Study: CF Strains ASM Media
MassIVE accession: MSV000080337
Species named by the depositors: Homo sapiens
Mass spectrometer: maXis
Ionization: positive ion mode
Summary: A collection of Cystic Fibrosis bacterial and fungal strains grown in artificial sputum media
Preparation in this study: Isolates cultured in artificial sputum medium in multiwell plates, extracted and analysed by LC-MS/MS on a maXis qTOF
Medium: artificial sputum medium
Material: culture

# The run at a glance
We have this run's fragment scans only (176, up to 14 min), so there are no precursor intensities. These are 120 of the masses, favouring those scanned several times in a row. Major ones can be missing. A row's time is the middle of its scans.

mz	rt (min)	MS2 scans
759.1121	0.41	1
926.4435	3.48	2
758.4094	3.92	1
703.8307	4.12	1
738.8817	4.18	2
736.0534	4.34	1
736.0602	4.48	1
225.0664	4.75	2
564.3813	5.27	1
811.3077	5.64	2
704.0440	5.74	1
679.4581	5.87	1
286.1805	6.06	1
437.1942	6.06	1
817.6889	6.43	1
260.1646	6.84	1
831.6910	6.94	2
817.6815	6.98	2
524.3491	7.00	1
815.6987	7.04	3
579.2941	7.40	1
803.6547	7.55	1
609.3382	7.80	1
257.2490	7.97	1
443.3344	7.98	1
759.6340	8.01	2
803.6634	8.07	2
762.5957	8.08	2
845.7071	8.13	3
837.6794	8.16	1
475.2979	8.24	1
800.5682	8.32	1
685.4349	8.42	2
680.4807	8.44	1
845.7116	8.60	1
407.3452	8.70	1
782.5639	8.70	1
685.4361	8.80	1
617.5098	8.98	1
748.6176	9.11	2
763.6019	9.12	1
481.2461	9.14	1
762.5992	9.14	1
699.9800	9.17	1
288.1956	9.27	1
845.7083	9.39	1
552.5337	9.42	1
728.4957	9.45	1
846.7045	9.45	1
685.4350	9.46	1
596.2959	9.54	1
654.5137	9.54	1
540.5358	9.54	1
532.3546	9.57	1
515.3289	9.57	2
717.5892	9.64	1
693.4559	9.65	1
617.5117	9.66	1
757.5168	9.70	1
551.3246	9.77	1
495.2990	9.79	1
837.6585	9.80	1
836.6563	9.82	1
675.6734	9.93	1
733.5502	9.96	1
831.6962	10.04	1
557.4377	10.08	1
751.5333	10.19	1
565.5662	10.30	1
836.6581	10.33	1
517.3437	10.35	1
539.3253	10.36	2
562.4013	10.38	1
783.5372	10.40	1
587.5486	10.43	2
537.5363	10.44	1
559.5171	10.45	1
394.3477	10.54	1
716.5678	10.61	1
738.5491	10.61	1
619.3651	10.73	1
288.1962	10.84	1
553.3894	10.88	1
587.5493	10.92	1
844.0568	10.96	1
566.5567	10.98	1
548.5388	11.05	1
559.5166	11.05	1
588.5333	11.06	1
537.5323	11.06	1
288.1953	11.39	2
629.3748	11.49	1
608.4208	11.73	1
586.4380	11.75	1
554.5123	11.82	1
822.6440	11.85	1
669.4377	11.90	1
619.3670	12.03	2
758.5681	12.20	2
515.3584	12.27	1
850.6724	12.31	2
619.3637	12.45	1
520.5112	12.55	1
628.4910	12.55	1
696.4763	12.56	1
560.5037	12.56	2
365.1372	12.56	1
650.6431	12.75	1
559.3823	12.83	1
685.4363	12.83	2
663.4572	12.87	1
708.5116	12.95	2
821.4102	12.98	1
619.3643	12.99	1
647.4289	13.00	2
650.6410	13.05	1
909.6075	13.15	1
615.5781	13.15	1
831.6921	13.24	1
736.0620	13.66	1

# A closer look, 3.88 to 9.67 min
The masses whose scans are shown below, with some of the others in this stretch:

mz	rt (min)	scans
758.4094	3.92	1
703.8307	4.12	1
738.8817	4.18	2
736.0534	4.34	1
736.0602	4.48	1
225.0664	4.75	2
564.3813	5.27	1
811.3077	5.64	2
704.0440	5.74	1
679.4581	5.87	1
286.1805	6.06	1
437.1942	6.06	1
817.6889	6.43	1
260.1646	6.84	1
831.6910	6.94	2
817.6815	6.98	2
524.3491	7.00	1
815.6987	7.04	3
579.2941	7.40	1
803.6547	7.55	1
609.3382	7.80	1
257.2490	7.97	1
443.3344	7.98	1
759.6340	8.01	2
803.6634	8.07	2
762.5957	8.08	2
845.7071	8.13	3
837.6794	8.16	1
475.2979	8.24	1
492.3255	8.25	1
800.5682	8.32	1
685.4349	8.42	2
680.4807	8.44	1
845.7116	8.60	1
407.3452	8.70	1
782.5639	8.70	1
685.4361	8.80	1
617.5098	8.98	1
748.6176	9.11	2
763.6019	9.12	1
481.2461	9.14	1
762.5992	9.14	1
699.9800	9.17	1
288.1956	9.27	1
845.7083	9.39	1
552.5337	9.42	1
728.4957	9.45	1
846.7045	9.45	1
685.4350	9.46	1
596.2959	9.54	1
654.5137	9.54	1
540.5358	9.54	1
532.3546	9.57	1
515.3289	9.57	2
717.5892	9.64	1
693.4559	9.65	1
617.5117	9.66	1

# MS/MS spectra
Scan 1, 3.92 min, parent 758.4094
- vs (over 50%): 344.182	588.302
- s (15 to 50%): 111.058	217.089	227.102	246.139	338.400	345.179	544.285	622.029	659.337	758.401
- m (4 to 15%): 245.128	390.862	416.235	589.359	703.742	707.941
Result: Ion C37H56N7O10+, likely [M+H]+ of C37H55N7O10; structure open. This scan alone may not settle the call.
Ranked candidates for C37H55N7O10 [M+H]+: CC(NC(=O)C(N)C(C)C)C(=O)N1CCCC1C(=O)NC(Cc1ccccc1)C(=O)N1CCCC1C(=O)NC(CCC(=O)O)C(=O)NC(C(=O)O)C(C)C (in silico), p=0.18; none of these, p=0.82
Fragment ions: 245.128 C14H17N2O2+; 659.337 C32H47N6O9+ (loss of C5H9NO); 758.401 C37H56N7O10+ precursor

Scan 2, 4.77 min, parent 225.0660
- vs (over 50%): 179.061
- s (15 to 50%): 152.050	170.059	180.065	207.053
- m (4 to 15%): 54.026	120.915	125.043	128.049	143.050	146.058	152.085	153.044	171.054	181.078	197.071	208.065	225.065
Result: Tentatively phenazine-1-carboxylic acid, O=C(O)c1cccc2nc3ccccc3nc12 (C13H8N2O2, [M+H]+).
Ranked candidates for C13H8N2O2 [M+H]+: phenazine-1-carboxylic acid, O=C(O)c1cccc2nc3ccccc3nc12, p=0.56; phenazine-2-carboxylic acid, O=C(O)c1ccc2nc3ccccc3nc2c1, p=0.04; none of these, p=0.40
Fragment ions: 128.049 C9H6N+ (loss of C4H3NO2); 143.050 C10H7O+ (loss of C3H2N2O); 152.050 C11H6N+ (loss of C2H3NO2); 170.059 C11H8NO+ (loss of C2HNO); 179.061 C12H7N2+ (loss of CH2O2); 197.071 C12H9N2O+ (loss of CO); 225.065 C13H9N2O2+ precursor

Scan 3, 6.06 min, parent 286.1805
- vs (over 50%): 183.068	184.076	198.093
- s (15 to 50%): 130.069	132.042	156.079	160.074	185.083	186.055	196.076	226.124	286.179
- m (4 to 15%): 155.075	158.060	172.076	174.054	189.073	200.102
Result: Tentative formulas, best first: C18H24NO2+, score 0.72. If right, neutral C18H23NO2, [M+H]+. Under C18H24NO2+: assigned ions: 226.124 C15H16NO+, 198.093 C13H12NO+, 186.055 C11H8NO2+, 184.076 C12H10NO+, 174.054 C10H8NO2+, 172.076 C11H10NO+, 158.060 C10H8NO+. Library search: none. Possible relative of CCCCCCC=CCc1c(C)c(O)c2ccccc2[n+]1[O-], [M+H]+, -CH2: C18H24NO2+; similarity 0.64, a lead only.

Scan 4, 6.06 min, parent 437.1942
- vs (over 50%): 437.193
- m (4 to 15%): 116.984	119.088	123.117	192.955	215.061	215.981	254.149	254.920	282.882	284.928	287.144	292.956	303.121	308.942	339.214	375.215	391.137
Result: Tentative composition C24H30NaO6+. This scan alone may not settle the call.

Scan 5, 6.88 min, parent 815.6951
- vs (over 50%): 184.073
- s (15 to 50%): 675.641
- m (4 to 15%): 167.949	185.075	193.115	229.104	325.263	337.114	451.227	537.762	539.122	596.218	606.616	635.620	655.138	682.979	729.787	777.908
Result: Ion C47H96N2O6P+, likely [M+H]+ of C47H95N2O6P; structure open. This scan alone may not settle the call.
Fragment ions: 184.073 C5H15NO4P+; 606.616 C40H80NO2+; 635.620 C44H79N2+

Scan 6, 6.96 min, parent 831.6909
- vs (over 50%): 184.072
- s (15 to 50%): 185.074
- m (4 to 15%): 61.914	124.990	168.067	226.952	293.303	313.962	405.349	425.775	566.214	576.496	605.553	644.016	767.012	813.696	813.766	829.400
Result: Tentative composition C47H96N2O7P+.
Fragment ions: 184.072 C5H15NO4P+; 605.553 C39H73O4+

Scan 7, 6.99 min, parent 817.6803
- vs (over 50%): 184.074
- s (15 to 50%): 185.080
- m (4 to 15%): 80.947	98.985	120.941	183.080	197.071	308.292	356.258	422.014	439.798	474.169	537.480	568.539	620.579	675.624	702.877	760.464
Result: Probably PC O-38:2, C46H90NO7P, as [M+NH4]+.
Fragment ions: 98.985 H4O4P+; 183.080 C13H11O+; 308.292 C20H38NO+

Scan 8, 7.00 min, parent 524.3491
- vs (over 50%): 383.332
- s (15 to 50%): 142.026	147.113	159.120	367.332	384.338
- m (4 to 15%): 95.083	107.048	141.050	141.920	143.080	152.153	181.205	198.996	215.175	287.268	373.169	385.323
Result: Mass differences fit C2H8NO4P to 383.332. No formula scored well. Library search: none.

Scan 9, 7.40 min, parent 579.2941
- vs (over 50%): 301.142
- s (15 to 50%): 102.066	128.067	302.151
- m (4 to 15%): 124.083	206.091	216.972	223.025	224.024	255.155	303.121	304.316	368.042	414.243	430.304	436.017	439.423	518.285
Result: Tentative composition C32H44NaO8+. This scan alone may not settle the call.
Fragment ions: 223.025 C10H7O6+; 255.155 C12H24NaO4+

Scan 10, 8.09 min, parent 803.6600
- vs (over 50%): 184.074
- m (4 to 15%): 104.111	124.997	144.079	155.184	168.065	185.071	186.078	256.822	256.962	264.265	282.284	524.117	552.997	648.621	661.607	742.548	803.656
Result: A weak lead: SM 40:1;O3, C45H91N2O7P, [M+H]+.
Fragment ions: 124.997 C4HN2O3+; 168.065 C8H10NO3+; 184.074 C5H15NO4P+; 185.071 C11H9N2O+; 803.656 C45H92N2O7P+ precursor

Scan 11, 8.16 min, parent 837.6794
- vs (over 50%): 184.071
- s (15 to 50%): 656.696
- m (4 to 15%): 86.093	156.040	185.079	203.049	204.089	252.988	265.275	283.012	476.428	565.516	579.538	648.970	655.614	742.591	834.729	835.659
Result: Tentative composition C47H95N2NaO6P+. This ion alone may not settle the call.

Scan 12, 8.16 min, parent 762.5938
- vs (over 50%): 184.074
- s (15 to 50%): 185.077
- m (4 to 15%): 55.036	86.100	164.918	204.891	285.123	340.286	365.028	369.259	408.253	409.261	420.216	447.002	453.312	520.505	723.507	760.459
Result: Ion C42H85NO8P+, likely [M+H]+ of C42H84NO8P; structure open. Class: Glycerophospholipids. This scan alone may not settle the call.
Fragment ions: 184.074 C5H15NO4P+; 285.123 C14H22O4P+; 340.286 C20H38NO3+; 369.259 C28H33+; 520.505 C34H66NO2+

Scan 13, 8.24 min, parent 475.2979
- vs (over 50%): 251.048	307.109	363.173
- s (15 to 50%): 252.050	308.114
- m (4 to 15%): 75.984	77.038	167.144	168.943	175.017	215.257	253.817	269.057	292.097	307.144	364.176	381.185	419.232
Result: Tentatively bis(2,4-ditert-butylphenyl) hydrogen phosphate, CC(C)(C)c1ccc(OP(=O)(O)Oc2ccc(C(C)(C)C)cc2C(C)(C)C)c(C(C)(C)C)c1 (C28H43O4P, [M+H]+). Class: Organic phosphoric acids and derivatives.
Ranked candidates for C28H43O4P [M+H]+: bis(2,4-ditert-butylphenyl) hydrogen phosphate, CC(C)(C)c1ccc(OP(=O)(O)Oc2ccc(C(C)(C)C)cc2C(C)(C)C)c(C(C)(C)C)c1, p=0.66; none of these, p=0.34
Fragment ions: 77.038 C6H5+; 167.144 C11H19O+; 307.109 C16H20O4P+; 307.144 C17H24O3P+; 363.173 C20H28O4P+; 419.232 C24H36O4P+ (loss of C4H8)

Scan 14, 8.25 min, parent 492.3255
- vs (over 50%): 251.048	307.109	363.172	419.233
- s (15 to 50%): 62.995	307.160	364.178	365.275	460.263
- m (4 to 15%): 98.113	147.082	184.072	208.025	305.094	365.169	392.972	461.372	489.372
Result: Elutes with scan 13, and together they fit one molecule, C28H43O4P, as [M+H]+ there and [M+NH4]+ here. Without that clue: Tentative composition C30H42N3O3+. This scan alone may not settle the call.
Fragment ions: 147.082 C10H11O+; 307.109 C18H15N2O3+; 363.172 C22H23N2O3+; 419.233 C26H31N2O3+ (loss of C4H11N)

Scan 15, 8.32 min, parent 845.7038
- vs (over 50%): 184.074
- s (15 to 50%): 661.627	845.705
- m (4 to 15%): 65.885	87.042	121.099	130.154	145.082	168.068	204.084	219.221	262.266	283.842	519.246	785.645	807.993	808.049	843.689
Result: A weak lead: PC O-40:2, C48H94NO7P, [M+NH4]+. This scan alone may not settle the call.
Fragment ions: 184.074 C5H15NO4P+; 785.645 C46H90O7P+ (loss of C2H8N2); 845.705 C48H98N2O7P+ precursor

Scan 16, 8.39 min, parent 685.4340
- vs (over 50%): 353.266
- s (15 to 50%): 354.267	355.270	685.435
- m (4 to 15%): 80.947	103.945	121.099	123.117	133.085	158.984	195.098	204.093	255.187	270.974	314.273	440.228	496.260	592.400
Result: Tentative composition C42H63NaO4P+. This ion alone may not settle the call.

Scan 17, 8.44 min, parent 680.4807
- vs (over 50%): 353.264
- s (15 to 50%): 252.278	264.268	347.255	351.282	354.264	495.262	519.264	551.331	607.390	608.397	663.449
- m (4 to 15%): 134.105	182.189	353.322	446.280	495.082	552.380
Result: Tentative composition C42H67NO4P+. This scan alone may not settle the call.

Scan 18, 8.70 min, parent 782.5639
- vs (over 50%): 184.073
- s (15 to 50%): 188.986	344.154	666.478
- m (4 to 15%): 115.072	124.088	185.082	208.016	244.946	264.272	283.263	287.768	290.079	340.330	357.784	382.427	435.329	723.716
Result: Tentative composition C44H81NO8P+. This scan alone may not settle the call.
Fragment ions: 184.073 C5H15NO4P+; 185.082 C9H13O4+; 208.016 C9H7NO3P+; 283.263 C18H35O2+; 290.079 C11H17NO6P+

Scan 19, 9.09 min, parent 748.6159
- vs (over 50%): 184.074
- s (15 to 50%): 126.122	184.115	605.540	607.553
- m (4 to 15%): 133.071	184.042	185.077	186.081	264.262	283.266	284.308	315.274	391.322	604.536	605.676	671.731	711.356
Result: Tentative composition C42H87NO7P+. This scan alone may not settle the call.

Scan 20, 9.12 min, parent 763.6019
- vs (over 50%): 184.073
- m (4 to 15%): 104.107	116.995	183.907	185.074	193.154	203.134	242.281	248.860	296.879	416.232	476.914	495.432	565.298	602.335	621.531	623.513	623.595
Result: A weak lead: PC 33:1, C41H80NO8P, [M+NH4]+. This scan alone may not settle the call.
Fragment ions: 104.107 C5H14NO+; 184.073 C5H15NO4P+; 193.154 C8H21N2O3+

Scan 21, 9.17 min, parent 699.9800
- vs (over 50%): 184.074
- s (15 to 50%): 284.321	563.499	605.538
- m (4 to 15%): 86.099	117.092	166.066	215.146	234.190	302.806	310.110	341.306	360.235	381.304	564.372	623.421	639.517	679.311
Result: Low-mass fragments fit 117.092 C6H13O2+. No formula scored well. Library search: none.

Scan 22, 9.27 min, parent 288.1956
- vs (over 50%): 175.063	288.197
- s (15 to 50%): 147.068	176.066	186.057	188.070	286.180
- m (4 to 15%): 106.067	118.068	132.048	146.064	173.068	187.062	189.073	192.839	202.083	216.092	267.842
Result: The ion is C18H26NO2+.

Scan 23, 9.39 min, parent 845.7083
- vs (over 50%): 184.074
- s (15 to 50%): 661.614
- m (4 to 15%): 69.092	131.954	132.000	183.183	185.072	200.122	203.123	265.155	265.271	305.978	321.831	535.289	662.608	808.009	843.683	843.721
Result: A weak lead: PC O-40:2, C48H94NO7P, [M+NH4]+.
Fragment ions: 184.074 C5H15NO4P+; 662.608 C42H80NO4+

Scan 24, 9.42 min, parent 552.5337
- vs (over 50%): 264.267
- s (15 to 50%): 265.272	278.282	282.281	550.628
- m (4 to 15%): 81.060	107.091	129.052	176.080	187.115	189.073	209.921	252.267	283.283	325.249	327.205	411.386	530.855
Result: Fragments are those of a ceramide. Mass fits Cer 18:1;O2/17:0, C35H69NO3, as [M+H]+.
Fragment ions: 252.267 C17H34N+; 264.267 C18H34N+; 278.282 C19H36N+; 282.281 C18H36NO+; 411.386 C26H51O3+

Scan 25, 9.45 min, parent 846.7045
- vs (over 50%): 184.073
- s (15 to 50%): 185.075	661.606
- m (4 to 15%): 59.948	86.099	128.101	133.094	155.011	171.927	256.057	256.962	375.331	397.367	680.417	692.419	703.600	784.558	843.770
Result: Tentative composition C47H97N3O7P+. This ion alone may not settle the call.

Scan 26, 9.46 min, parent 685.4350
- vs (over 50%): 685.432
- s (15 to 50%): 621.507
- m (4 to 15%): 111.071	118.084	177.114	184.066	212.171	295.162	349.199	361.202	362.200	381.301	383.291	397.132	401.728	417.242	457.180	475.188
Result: The ion is C42H63NaO4P+. This ion alone may not settle the call.

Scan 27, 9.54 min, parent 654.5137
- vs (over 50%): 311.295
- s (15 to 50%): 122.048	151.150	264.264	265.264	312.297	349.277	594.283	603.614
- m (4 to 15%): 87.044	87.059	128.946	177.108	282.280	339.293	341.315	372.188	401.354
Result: Tentative composition C34H72NO10+. This scan alone may not settle the call. Some main peaks are unassigned, so the spectrum may be mixed.

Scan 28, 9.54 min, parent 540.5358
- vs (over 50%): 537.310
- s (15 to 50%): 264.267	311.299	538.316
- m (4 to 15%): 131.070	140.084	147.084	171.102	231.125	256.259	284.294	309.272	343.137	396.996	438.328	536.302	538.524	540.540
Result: Tentative composition C34H70NO3+. Some main peaks are unassigned, so the spectrum may be mixed.

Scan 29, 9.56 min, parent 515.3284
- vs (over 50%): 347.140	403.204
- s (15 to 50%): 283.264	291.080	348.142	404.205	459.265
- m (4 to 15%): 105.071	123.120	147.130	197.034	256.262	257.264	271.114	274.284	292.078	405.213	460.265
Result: Ion C31H48O4P+, likely [M+H]+ of C31H47O4P; structure open.
Ranked candidates for C31H47O4P [M+H]+: CC(=O)CP(=O)(Oc1ccc(C(C)(C)C)cc1C(C)(C)C)Oc1ccc(C(C)(C)C)cc1C(C)(C)C (in silico), p=0.06; CC(C)(C)c1cc2c(c(C(C)(C)C)c1)OP(=O)(O)Oc1c(cc(C(C)(C)C)cc1C(C)(C)C)CCC2, p=0.06; none of these, p=0.88
Fragment ions: 105.071 C8H9+; 271.114 C20H15O+; 291.080 C15H16O4P+; 347.140 C19H24O4P+; 403.204 C23H32O4P+; 459.265 C27H40O4P+ (loss of C4H8)

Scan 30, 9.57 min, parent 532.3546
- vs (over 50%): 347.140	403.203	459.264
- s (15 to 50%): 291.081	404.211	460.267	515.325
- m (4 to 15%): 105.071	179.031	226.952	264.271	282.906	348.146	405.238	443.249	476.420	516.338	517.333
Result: Elutes with scan 29, and the two masses fit one molecule, C31H47O4P, as [M+H]+ there and [M+NH4]+ here. From this scan alone: Tentative composition C33H46N3O3+. This scan alone may not settle the call.
Fragment ions: 105.071 C8H9+; 264.271 C18H34N+; 347.140 C21H19N2O3+; 403.203 C25H27N2O3+; 459.264 C29H35N2O3+ (loss of C4H11N); 515.325 C33H43N2O3+ (loss of NH3)

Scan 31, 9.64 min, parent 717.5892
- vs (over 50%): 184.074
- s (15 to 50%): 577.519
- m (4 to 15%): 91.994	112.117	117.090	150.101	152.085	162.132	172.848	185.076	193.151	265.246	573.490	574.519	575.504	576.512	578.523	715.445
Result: sphingomyelin; SM 35:1;O2; C40H81N2O6P; [M+H]+.
Fragment ions: 117.090 C6H13O2+; 184.074 C5H15NO4P+; 574.519 C37H68NO3+; 576.512 C33H71NO4P+; 578.523 C33H73NO4P+

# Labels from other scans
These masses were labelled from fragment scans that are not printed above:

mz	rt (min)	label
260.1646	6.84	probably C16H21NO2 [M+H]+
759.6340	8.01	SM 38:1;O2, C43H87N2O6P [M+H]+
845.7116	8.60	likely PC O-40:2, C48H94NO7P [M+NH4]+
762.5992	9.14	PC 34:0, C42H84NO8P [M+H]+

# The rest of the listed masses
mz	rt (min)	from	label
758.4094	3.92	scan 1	probably C37H55N7O10 [M+H]+
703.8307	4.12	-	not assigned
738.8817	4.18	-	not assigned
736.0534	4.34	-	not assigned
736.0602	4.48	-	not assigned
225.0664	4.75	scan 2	tentatively phenazine-1-carboxylic acid, C13H8N2O2 [M+H]+
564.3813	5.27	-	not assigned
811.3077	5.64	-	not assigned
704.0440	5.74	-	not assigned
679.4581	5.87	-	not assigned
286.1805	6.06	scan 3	not assigned
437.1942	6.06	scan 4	tentatively C24H30NaO6+
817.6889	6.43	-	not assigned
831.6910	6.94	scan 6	tentatively C47H96N2O7P+
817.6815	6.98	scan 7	likely PC O-38:2, C46H90NO7P [M+NH4]+
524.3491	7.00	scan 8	not assigned
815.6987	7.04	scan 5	probably C47H95N2O6P [M+H]+
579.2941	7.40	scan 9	tentatively C32H44NaO8+
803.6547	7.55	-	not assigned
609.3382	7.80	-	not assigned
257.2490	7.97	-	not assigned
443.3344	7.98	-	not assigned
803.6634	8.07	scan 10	tentatively SM 40:1;O3, C45H91N2O7P [M+H]+
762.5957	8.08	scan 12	probably C42H84NO8P [M+H]+
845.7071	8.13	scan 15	tentatively PC O-40:2, C48H94NO7P [M+NH4]+
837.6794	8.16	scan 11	tentatively C47H95N2NaO6P+
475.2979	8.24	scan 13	tentatively bis(2,4-ditert-butylphenyl) hydrogen phosphate, C28H43O4P [M+H]+, usually a lab contaminant
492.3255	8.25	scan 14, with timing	tentatively C30H42N3O3+, though it may just be [M+NH4]+ of the molecule that gives 475.2979 (C28H43O4P), usually a lab contaminant
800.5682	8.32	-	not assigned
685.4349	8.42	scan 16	tentatively C42H63NaO4P+
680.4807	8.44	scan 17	tentatively C42H67NO4P+
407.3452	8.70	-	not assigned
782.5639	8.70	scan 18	tentatively C44H81NO8P+
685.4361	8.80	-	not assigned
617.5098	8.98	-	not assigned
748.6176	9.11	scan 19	tentatively C42H87NO7P+
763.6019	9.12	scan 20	tentatively PC 33:1, C41H80NO8P [M+NH4]+
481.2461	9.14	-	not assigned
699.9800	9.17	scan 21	not assigned
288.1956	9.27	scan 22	probably C18H26NO2+
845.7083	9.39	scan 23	tentatively PC O-40:2, C48H94NO7P [M+NH4]+
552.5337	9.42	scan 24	Cer 18:1;O2/17:0, C35H69NO3 [M+H]+
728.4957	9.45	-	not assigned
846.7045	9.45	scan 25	tentatively C47H97N3O7P+
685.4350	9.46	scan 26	probably C42H63NaO4P+
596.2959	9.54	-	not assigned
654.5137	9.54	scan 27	tentatively C34H72NO10+ (the spectrum may be mixed)
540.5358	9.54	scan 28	tentatively C34H70NO3+ (the spectrum may be mixed)
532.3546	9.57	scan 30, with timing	tentatively C33H46N3O3+, though it may just be [M+NH4]+ of the molecule that gives 515.3289 (C31H47O4P)
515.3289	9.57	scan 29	probably C31H47O4P [M+H]+
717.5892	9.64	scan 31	SM 35:1;O2, C40H81N2O6P [M+H]+
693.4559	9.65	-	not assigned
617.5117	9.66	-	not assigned